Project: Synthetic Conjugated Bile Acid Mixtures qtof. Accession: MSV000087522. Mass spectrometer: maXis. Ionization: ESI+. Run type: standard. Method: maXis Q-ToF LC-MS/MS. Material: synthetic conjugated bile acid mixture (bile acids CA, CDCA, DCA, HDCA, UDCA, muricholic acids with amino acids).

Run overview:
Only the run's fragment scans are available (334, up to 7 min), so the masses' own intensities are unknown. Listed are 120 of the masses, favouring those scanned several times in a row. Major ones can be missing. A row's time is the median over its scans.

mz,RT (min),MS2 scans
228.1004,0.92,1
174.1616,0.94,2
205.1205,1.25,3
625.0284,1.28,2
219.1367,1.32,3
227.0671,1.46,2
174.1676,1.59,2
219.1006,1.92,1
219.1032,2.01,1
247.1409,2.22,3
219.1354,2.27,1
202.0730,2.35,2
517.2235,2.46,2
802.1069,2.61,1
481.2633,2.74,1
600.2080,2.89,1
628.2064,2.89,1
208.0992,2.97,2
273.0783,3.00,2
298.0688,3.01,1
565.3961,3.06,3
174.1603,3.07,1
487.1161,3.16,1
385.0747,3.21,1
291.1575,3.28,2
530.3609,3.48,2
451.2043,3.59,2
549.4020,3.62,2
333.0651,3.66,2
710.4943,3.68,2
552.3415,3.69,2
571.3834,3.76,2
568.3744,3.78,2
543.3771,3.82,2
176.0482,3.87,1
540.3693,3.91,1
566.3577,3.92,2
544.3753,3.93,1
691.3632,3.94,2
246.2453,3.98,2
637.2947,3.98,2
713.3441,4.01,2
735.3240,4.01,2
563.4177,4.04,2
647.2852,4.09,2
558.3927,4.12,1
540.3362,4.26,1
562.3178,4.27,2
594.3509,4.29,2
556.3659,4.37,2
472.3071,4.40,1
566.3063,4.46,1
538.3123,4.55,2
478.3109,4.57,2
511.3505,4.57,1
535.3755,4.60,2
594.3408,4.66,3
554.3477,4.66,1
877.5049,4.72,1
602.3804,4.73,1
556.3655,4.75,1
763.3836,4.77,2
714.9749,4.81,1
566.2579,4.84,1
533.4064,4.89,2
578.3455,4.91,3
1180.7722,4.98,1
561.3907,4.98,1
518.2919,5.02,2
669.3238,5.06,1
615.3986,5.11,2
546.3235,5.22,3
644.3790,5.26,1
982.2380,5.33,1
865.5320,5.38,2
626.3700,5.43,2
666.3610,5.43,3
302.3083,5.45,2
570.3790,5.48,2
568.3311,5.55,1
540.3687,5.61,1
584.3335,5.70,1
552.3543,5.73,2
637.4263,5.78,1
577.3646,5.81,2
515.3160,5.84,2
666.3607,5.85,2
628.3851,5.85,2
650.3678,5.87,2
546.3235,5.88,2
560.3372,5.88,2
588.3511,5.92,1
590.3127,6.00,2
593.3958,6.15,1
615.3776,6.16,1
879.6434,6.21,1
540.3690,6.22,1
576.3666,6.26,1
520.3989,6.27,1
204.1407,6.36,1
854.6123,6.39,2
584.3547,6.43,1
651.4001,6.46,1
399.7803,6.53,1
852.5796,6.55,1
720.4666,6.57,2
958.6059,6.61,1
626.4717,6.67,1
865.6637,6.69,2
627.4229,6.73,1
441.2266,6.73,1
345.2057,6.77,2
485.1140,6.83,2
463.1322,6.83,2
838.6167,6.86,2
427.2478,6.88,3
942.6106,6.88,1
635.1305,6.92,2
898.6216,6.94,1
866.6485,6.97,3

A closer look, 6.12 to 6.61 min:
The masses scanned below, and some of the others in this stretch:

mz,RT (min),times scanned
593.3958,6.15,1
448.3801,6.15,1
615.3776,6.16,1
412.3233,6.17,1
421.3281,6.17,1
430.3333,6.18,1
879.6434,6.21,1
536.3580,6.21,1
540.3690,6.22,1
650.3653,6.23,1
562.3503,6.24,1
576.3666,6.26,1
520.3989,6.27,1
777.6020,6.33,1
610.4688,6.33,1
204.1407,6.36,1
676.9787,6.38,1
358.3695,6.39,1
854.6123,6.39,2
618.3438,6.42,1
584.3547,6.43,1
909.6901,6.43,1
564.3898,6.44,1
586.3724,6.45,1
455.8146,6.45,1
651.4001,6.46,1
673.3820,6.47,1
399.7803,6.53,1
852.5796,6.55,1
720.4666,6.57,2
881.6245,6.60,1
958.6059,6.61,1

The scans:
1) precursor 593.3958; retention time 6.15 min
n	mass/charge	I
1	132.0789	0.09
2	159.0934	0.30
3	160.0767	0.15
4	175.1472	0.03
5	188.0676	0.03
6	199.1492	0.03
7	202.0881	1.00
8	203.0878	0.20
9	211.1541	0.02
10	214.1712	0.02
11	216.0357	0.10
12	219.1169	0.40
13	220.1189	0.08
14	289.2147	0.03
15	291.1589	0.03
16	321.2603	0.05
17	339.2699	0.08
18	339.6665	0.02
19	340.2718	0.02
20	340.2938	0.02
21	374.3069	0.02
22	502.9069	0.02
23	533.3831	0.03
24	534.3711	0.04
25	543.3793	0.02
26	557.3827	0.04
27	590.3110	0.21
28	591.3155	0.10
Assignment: Ion C36H53N2O5+, likely [M+H]+ of C36H52N2O5; structure open. Confidence 0.95. Class: Steroids and steroid derivatives.
Assigned peaks: 160.0767 C10H10NO+ | 202.0881 C12H12NO2+ | 219.1169 C17H15+ | 321.2603 C24H33+
Candidates for C36H52N2O5 [M+H]+, with the chance of each: COC(=O)C(Cc1c[nH]c2ccccc12)NC(=O)CCC(C)C1CCC2C3C(O)CC4CC(O)CCC4(C)C3CCC12C: 26% | COC(=O)C(Cc1c[nH]c2ccccc12)NC(=O)CCC(C)C1CCC2C3CCC4CC(O)CCC4(C)C3CC(O)C12C: 19% | COC(=O)C(Cc1c[nH]c2ccccc12)NC(=O)CCC(C)C1CCC2C3CC(O)C4CC(O)CCC4(C)C3CCC12C (in silico): 3% | none of these: 52%

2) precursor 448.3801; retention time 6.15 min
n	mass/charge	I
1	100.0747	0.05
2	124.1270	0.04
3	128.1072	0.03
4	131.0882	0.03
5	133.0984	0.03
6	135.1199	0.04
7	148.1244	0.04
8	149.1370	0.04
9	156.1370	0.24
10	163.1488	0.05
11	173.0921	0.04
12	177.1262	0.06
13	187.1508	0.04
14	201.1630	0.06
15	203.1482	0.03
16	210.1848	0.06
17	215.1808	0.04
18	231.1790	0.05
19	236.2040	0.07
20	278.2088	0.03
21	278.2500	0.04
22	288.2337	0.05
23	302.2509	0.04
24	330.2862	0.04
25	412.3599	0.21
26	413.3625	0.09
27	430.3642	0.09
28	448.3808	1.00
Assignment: Composition C28H50NO3+; not identified further.

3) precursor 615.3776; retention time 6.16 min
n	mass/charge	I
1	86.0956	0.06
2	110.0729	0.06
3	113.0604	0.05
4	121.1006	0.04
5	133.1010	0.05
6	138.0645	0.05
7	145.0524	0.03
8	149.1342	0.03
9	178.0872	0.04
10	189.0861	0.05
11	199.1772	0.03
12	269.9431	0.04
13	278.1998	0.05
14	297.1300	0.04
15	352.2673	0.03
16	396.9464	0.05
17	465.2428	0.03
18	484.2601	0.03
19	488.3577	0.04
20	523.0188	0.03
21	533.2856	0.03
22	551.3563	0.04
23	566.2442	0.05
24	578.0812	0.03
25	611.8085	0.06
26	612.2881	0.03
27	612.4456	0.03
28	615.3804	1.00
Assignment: Appears at about the same time as scan 1, and together they fit one molecule, C36H52N2O5, as [M+H]+ there and [M+Na]+ here. So this ion is probably C36H52N2NaO5+.

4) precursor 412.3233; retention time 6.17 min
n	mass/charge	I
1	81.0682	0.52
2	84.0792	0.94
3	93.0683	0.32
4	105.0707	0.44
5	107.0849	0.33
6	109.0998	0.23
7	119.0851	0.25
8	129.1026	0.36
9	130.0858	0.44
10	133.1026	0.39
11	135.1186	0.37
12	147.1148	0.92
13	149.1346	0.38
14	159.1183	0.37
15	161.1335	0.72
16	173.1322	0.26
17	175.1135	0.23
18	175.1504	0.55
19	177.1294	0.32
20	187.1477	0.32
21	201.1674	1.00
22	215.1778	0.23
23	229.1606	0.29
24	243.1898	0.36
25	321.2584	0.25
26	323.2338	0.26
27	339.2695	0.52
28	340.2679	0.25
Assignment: Ion formula probably C27H42NO2+. Another ion of the same compound would help confirm this. Some main peaks are unassigned, so the spectrum may be mixed.

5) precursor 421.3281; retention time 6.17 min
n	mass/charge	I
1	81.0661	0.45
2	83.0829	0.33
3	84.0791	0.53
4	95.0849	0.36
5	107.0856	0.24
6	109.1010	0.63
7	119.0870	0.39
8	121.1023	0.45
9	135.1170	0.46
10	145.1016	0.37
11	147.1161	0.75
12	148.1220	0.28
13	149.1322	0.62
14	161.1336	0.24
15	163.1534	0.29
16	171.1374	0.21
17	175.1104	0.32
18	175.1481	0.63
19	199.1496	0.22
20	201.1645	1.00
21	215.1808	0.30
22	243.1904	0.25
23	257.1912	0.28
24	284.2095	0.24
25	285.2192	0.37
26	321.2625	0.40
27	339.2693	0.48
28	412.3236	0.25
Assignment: Low-mass fragments fit 161.1336 C12H17+, 145.1016 C11H13+, 135.1170 C10H15+, 121.1023 C9H13+, 109.1010 C8H13+, 107.0856 C8H11+.

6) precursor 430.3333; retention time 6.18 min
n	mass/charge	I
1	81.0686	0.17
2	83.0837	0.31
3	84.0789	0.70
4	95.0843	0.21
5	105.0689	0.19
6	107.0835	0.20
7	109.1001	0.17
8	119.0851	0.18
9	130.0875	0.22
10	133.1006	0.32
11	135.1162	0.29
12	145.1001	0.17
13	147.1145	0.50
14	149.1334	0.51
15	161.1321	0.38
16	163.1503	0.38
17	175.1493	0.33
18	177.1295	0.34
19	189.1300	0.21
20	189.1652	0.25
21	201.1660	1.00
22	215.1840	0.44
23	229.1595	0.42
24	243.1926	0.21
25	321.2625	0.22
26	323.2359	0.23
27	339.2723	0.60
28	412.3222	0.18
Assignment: Ion C27H44NO3+, likely [M+H]+ of C27H43NO3; structure open.

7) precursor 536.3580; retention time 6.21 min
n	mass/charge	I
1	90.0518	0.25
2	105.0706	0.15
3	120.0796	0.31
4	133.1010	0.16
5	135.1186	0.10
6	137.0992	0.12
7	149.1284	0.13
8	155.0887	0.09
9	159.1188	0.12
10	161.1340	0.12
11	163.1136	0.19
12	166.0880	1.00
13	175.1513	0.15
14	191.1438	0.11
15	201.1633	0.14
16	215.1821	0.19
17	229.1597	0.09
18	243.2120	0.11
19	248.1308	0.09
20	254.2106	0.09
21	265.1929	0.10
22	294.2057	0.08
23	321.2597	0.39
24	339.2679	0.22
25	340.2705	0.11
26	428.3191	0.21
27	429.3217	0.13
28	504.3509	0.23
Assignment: Low-mass fragments fit 161.1340 C12H17+, 149.1284 C6H17N2O2+, 133.1010 C10H13+, 105.0706 C8H9+.

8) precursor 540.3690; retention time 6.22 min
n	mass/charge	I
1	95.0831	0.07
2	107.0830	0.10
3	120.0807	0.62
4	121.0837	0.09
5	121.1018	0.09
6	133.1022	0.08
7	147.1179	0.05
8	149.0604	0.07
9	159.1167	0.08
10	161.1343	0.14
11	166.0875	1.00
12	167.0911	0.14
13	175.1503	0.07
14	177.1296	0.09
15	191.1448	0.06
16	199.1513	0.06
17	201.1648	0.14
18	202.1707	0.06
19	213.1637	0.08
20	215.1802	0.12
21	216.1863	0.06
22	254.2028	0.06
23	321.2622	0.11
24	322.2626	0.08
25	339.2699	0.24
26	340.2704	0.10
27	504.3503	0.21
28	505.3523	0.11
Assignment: [M+H]+ of C33H49NO5: Phe-DCA, CC(CCC(=O)NC(Cc1ccccc1)C(=O)O)C1CCC2C3CCC4CC(O)CCC4(C)C3CC(O)C12C, or an isomer much like it. Confidence 0.94. Class: Steroids and steroid derivatives.
Assigned peaks: 120.0807 C8H10N+ | 121.1018 C9H13+ | 133.1022 C10H13+ | 147.1179 C11H15+ | 149.0604 C9H9O2+ | 159.1167 C12H15+ | 166.0875 C9H12NO2+ | 191.1448 C13H19O+ | 201.1648 C15H21+ | 213.1637 C16H21+ | 215.1802 C16H23+ | 504.3503 C33H46NO3+ loss of 2 H2O
Candidates for C33H49NO5 [M+H]+, with the chance of each: Phe-DCA, CC(CCC(=O)NC(Cc1ccccc1)C(=O)O)C1CCC2C3CCC4CC(O)CCC4(C)C3CC(O)C12C: 49% | Phenylalanine conjugated chenodeoxycholic acid, CC(CCC(=O)NC(Cc1ccccc1)C(=O)O)C1CCC2C3C(O)CC4CC(O)CCC4(C)C3CCC12C: 4% | none of these: 47%

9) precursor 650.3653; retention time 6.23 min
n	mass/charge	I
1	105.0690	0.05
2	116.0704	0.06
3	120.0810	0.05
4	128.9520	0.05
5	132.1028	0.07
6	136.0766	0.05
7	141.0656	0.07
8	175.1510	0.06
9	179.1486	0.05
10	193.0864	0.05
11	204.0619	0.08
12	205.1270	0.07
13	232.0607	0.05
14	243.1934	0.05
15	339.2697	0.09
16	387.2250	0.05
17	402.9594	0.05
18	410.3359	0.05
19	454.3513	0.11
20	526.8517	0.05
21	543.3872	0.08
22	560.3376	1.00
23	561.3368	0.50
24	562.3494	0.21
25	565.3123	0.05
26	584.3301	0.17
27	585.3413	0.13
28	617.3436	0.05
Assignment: Low-mass fragments fit 141.0656 C6H9N2O2+, 132.1028 C6H14NO2+, 120.0810 C8H10N+, 116.0704 C5H10NO2+.

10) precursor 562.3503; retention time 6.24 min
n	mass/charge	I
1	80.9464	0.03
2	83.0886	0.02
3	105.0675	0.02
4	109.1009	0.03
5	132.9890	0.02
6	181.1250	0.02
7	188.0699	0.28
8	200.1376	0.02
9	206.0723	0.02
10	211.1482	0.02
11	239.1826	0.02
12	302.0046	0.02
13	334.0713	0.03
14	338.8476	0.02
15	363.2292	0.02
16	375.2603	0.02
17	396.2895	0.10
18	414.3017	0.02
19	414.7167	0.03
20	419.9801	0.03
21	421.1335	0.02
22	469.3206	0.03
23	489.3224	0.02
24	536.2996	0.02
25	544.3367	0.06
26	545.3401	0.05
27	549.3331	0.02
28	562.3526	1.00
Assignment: Elutes with scan 8, and together they fit one molecule, C33H49NO5, as [M+H]+ there and [M+Na]+ here. The ion is then C33H49NNaO5+.
Assigned peaks: 109.1009 C8H13+ | 188.0699 C9H11NNaO2+ | 211.1482 C16H19+ | 363.2292 C23H32NaO2+ | 562.3526 precursor
Candidates for C33H49NO5 [M+Na]+, with the chance of each: Phenylalanine conjugated chenodeoxycholic acid, CC(CCC(=O)NC(Cc1ccccc1)C(=O)O)C1CCC2C3C(O)CC4CC(O)CCC4(C)C3CCC12C: 21% | CC(CCC(=O)NC(CC(=O)O)c1ccccc1)C1CCC2C3C(O)CC4CC(O)CCC4(C)C3CCC12C: 11% | none of these: 68%

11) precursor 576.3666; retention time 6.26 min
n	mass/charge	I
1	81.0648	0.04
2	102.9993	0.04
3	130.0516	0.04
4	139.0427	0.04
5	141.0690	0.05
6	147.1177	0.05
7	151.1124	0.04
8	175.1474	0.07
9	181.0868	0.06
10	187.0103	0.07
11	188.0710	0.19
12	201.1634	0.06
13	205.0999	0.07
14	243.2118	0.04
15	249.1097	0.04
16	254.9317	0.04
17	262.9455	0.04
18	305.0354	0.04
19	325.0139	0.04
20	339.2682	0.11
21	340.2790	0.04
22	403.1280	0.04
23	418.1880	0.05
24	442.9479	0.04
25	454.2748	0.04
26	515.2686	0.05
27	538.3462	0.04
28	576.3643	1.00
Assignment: Low-mass fragments fit 151.1124 C10H15O+, 147.1177 C11H15+.

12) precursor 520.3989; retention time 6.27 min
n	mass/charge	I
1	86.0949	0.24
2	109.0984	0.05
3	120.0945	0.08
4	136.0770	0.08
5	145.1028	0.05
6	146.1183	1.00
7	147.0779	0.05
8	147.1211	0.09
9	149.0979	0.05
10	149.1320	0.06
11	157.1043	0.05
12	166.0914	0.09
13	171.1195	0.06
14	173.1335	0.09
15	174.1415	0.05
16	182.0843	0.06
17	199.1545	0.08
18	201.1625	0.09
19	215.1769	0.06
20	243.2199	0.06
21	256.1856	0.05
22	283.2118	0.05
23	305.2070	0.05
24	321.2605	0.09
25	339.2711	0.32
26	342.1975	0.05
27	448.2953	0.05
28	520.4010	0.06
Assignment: Ion C31H54NO5+, likely [M+H]+ of C31H53NO5; structure open. Confidence 0.80. Class: Steroids and steroid derivatives.
Assigned peaks: 136.0770 C8H10NO+ | 146.1183 C7H16NO2+ | 173.1335 C13H17+ | 520.4010 precursor
Candidates for C31H53NO5 [M+H]+, with the chance of each: COC(=O)C(CC(C)C)NC(=O)CCC(C)C1CCC2C3C(O)CC4CC(O)CCC4(C)C3CCC12C: 23% | CC(C)CC(CC(=O)O)NC(=O)CCC(C)C1CCC2C3C(O)CC4CC(O)CCC4(C)C3CCC12C: 6% | CCC(C)C(CC(=O)O)NC(=O)CCC(C)C1CCC2C3C(O)CC4CC(O)CCC4(C)C3CCC12C: 5% | CCC(C)C(NC(=O)CCC(C)C1CCC2C3C(O)CC4CC(O)CCC4(C)C3CCC12C)C(=O)OC (in silico): 4% | none of these: 62%

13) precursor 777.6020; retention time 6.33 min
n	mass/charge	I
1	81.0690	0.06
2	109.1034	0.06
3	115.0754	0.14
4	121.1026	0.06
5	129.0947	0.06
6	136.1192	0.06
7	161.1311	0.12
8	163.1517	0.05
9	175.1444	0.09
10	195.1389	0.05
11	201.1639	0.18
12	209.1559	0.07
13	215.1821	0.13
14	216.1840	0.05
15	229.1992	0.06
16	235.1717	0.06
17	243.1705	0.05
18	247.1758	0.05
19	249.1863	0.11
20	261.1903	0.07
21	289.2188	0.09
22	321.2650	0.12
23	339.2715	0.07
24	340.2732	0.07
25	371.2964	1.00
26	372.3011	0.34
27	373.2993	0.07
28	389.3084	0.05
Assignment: Composition C50H81O6+; not identified further. Confidence 0.97.
Assigned peaks: 115.0754 C6H11O2+ | 121.1026 C9H13+ | 195.1389 C12H19O2+ | 201.1639 C15H21+ | 249.1863 C16H25O2+ | 289.2188 C19H29O2+ | 321.2650 C17H37O5+ | 371.2964 C25H39O2+ | 389.3084 C25H41O3+

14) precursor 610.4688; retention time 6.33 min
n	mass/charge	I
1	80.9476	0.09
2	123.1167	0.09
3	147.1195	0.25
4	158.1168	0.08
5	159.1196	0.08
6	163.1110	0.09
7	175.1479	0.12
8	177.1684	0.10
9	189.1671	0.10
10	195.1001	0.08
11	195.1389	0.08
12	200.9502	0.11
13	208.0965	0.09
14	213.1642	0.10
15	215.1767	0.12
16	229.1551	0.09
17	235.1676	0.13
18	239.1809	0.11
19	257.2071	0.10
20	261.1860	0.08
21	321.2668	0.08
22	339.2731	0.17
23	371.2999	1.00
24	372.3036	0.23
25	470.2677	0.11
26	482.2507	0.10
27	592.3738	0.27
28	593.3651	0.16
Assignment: Ion formula probably C35H64NO7+.

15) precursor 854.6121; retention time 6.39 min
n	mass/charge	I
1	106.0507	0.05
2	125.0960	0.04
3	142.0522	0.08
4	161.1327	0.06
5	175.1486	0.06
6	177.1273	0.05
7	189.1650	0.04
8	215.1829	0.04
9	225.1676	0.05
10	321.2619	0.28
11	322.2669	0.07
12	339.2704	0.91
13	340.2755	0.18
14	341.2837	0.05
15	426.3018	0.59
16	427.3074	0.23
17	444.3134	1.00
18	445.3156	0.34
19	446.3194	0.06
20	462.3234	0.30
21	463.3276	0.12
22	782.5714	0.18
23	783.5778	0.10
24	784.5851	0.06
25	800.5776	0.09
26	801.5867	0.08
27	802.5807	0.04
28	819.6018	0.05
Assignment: Low-mass fragments fit 161.1327 C12H17+, 106.0507 C3H8NO3+.

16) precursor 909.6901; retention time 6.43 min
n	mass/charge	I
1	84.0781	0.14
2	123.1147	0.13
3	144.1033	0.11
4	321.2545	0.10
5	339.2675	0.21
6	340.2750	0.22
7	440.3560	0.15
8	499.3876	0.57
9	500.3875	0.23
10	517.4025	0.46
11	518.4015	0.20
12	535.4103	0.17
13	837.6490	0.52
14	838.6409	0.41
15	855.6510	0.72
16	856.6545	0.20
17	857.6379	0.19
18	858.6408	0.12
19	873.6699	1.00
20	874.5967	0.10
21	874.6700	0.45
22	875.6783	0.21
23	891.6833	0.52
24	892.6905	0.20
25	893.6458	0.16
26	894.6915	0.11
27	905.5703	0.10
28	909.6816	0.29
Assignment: Neutral losses: H2O to 891.6833, 2 H2O to 873.6699. Low-mass fragments fit 144.1033 C7H14NO2+.

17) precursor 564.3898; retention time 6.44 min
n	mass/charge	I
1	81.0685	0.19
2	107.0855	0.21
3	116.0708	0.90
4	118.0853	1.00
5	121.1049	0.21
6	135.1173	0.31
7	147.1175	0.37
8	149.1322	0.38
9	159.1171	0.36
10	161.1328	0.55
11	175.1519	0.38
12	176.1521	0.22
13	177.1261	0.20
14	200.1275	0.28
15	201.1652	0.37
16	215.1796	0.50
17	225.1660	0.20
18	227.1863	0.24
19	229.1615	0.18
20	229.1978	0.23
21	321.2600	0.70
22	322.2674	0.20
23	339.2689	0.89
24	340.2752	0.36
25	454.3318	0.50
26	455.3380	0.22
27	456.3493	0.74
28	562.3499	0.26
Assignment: Ion formula probably C32H54NO7+. Confidence 0.79.
Assigned peaks: 107.0855 C8H11+ | 116.0708 C5H10NO2+ | 135.1173 C10H15+ | 147.1175 C11H15+ | 149.1322 C11H17+ | 159.1171 C12H15+ | 161.1328 C12H17+ | 201.1652 C15H21+ | 215.1796 C16H23+ | 322.2674 C24H34+• | 454.3318 C29H44NO3+ | 456.3493 C29H46NO3+

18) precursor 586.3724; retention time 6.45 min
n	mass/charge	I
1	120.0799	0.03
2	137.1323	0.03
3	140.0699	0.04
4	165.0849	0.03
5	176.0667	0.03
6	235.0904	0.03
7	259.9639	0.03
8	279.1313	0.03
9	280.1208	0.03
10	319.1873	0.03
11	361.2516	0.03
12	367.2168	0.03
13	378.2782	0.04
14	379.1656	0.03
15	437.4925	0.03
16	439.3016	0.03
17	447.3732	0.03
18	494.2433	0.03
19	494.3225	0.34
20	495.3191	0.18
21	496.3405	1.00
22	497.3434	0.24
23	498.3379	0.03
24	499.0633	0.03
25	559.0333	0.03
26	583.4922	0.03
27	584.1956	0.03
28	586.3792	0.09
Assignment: Ion formula probably C32H53NNaO7+. Another ion of the same compound would help confirm this. Confidence 0.77.
Assigned peaks: 496.3405 C29H47NNaO4+ loss of C3H6O3

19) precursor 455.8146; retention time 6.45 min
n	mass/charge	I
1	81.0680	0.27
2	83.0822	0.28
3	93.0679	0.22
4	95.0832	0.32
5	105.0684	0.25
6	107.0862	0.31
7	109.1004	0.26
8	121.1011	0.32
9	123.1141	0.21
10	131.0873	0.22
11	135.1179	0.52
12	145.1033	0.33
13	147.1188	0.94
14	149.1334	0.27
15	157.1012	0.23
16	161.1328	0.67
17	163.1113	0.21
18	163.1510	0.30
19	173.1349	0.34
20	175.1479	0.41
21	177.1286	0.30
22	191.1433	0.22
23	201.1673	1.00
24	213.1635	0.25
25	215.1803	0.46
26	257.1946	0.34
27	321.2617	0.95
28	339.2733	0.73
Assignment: Low-mass fragments fit 161.1328 C12H17+, 157.1012 C12H13+, 149.1334 C11H17+, 135.1179 C10H15+, 121.1011 C9H13+, 107.0862 C8H11+.

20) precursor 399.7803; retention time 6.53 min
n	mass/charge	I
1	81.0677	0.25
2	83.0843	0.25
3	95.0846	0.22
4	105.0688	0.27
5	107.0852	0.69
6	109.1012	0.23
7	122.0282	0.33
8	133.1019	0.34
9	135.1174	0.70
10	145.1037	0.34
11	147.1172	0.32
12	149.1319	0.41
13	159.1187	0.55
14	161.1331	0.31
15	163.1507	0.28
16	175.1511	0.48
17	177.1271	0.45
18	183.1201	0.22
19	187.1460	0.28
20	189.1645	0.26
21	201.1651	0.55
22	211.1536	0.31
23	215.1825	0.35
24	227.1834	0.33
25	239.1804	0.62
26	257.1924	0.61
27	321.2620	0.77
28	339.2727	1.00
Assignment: Low-mass fragments fit 161.1331 C12H17+, 147.1172 C11H15+, 135.1174 C10H15+, 133.1019 C10H13+, 109.1012 C8H13+, 107.0852 C8H11+.

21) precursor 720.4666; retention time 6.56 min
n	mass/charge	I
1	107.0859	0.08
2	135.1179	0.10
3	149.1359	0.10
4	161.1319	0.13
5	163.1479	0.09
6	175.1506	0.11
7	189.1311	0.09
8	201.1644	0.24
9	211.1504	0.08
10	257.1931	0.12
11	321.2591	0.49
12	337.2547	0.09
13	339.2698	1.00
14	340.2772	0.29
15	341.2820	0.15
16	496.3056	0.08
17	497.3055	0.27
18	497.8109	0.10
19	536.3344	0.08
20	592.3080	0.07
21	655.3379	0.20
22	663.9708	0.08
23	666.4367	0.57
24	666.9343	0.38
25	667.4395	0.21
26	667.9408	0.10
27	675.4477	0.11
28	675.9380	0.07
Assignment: Neutral losses: CH3NO to 675.4477, 3 H2O to 666.4367. Low-mass fragments fit 135.1179 C10H15+, 107.0859 C8H11+.

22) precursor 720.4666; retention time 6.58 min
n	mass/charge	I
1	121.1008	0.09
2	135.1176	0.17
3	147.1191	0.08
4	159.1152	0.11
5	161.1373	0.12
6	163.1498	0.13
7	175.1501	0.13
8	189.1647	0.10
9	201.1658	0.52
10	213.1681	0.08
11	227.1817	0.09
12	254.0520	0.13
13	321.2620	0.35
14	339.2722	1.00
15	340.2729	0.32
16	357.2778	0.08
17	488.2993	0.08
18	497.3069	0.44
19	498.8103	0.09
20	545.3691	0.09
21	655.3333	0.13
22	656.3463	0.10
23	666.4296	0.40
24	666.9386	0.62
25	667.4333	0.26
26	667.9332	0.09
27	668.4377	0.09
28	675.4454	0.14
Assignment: Neutral losses: CH3NO to 675.4454. Low-mass fragments fit 135.1176 C10H15+.

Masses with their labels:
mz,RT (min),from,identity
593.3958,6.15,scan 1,probably C36H52N2O5 [M+H]+
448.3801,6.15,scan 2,probably C28H50NO3+
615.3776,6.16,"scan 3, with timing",probably [M+Na]+ of the molecule that gives 593.3958 (C36H52N2O5)
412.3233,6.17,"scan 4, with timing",probably [M+H-H2O]+ of the molecule that gives 430.3333 (C27H43NO3)
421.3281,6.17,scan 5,no label
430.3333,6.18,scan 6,probably C27H43NO3 [M+H]+
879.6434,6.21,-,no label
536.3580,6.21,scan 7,no label
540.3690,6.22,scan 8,"Phe-DCA or an isomer, C33H49NO5 [M+H]+"
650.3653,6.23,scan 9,no label
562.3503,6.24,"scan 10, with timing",probably [M+Na]+ of the molecule that gives 540.3690 (Phe-DCA or an isomer)
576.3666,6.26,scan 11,no label
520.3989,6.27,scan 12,probably C31H53NO5 [M+H]+
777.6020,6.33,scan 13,C50H81O6+
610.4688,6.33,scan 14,tentatively C35H64NO7+
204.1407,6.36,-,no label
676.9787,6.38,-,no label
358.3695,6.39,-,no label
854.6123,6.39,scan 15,no label
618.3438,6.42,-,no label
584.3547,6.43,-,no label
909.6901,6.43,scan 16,no label
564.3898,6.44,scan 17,tentatively C32H54NO7+
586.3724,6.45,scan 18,tentatively C32H53NNaO7+
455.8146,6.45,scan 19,no label
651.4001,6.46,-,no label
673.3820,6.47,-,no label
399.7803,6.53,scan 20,no label
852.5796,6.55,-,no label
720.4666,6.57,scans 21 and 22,no label
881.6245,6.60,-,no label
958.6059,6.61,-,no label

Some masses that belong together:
- At 6.15 min, 2 masses probably come from one molecule, C36H52N2O5: 593.3958 [M+H]+ and 615.3776 [M+Na]+.
- At 6.18 min, 2 masses probably come from one molecule, C27H43NO3: 430.3333 [M+H]+ and 412.3233 [M+H-H2O]+.
- At 6.22 min, 2 masses probably come from one molecule, Phe-DCA or an isomer (C33H49NO5): 540.3690 [M+H]+ and 562.3503 [M+Na]+.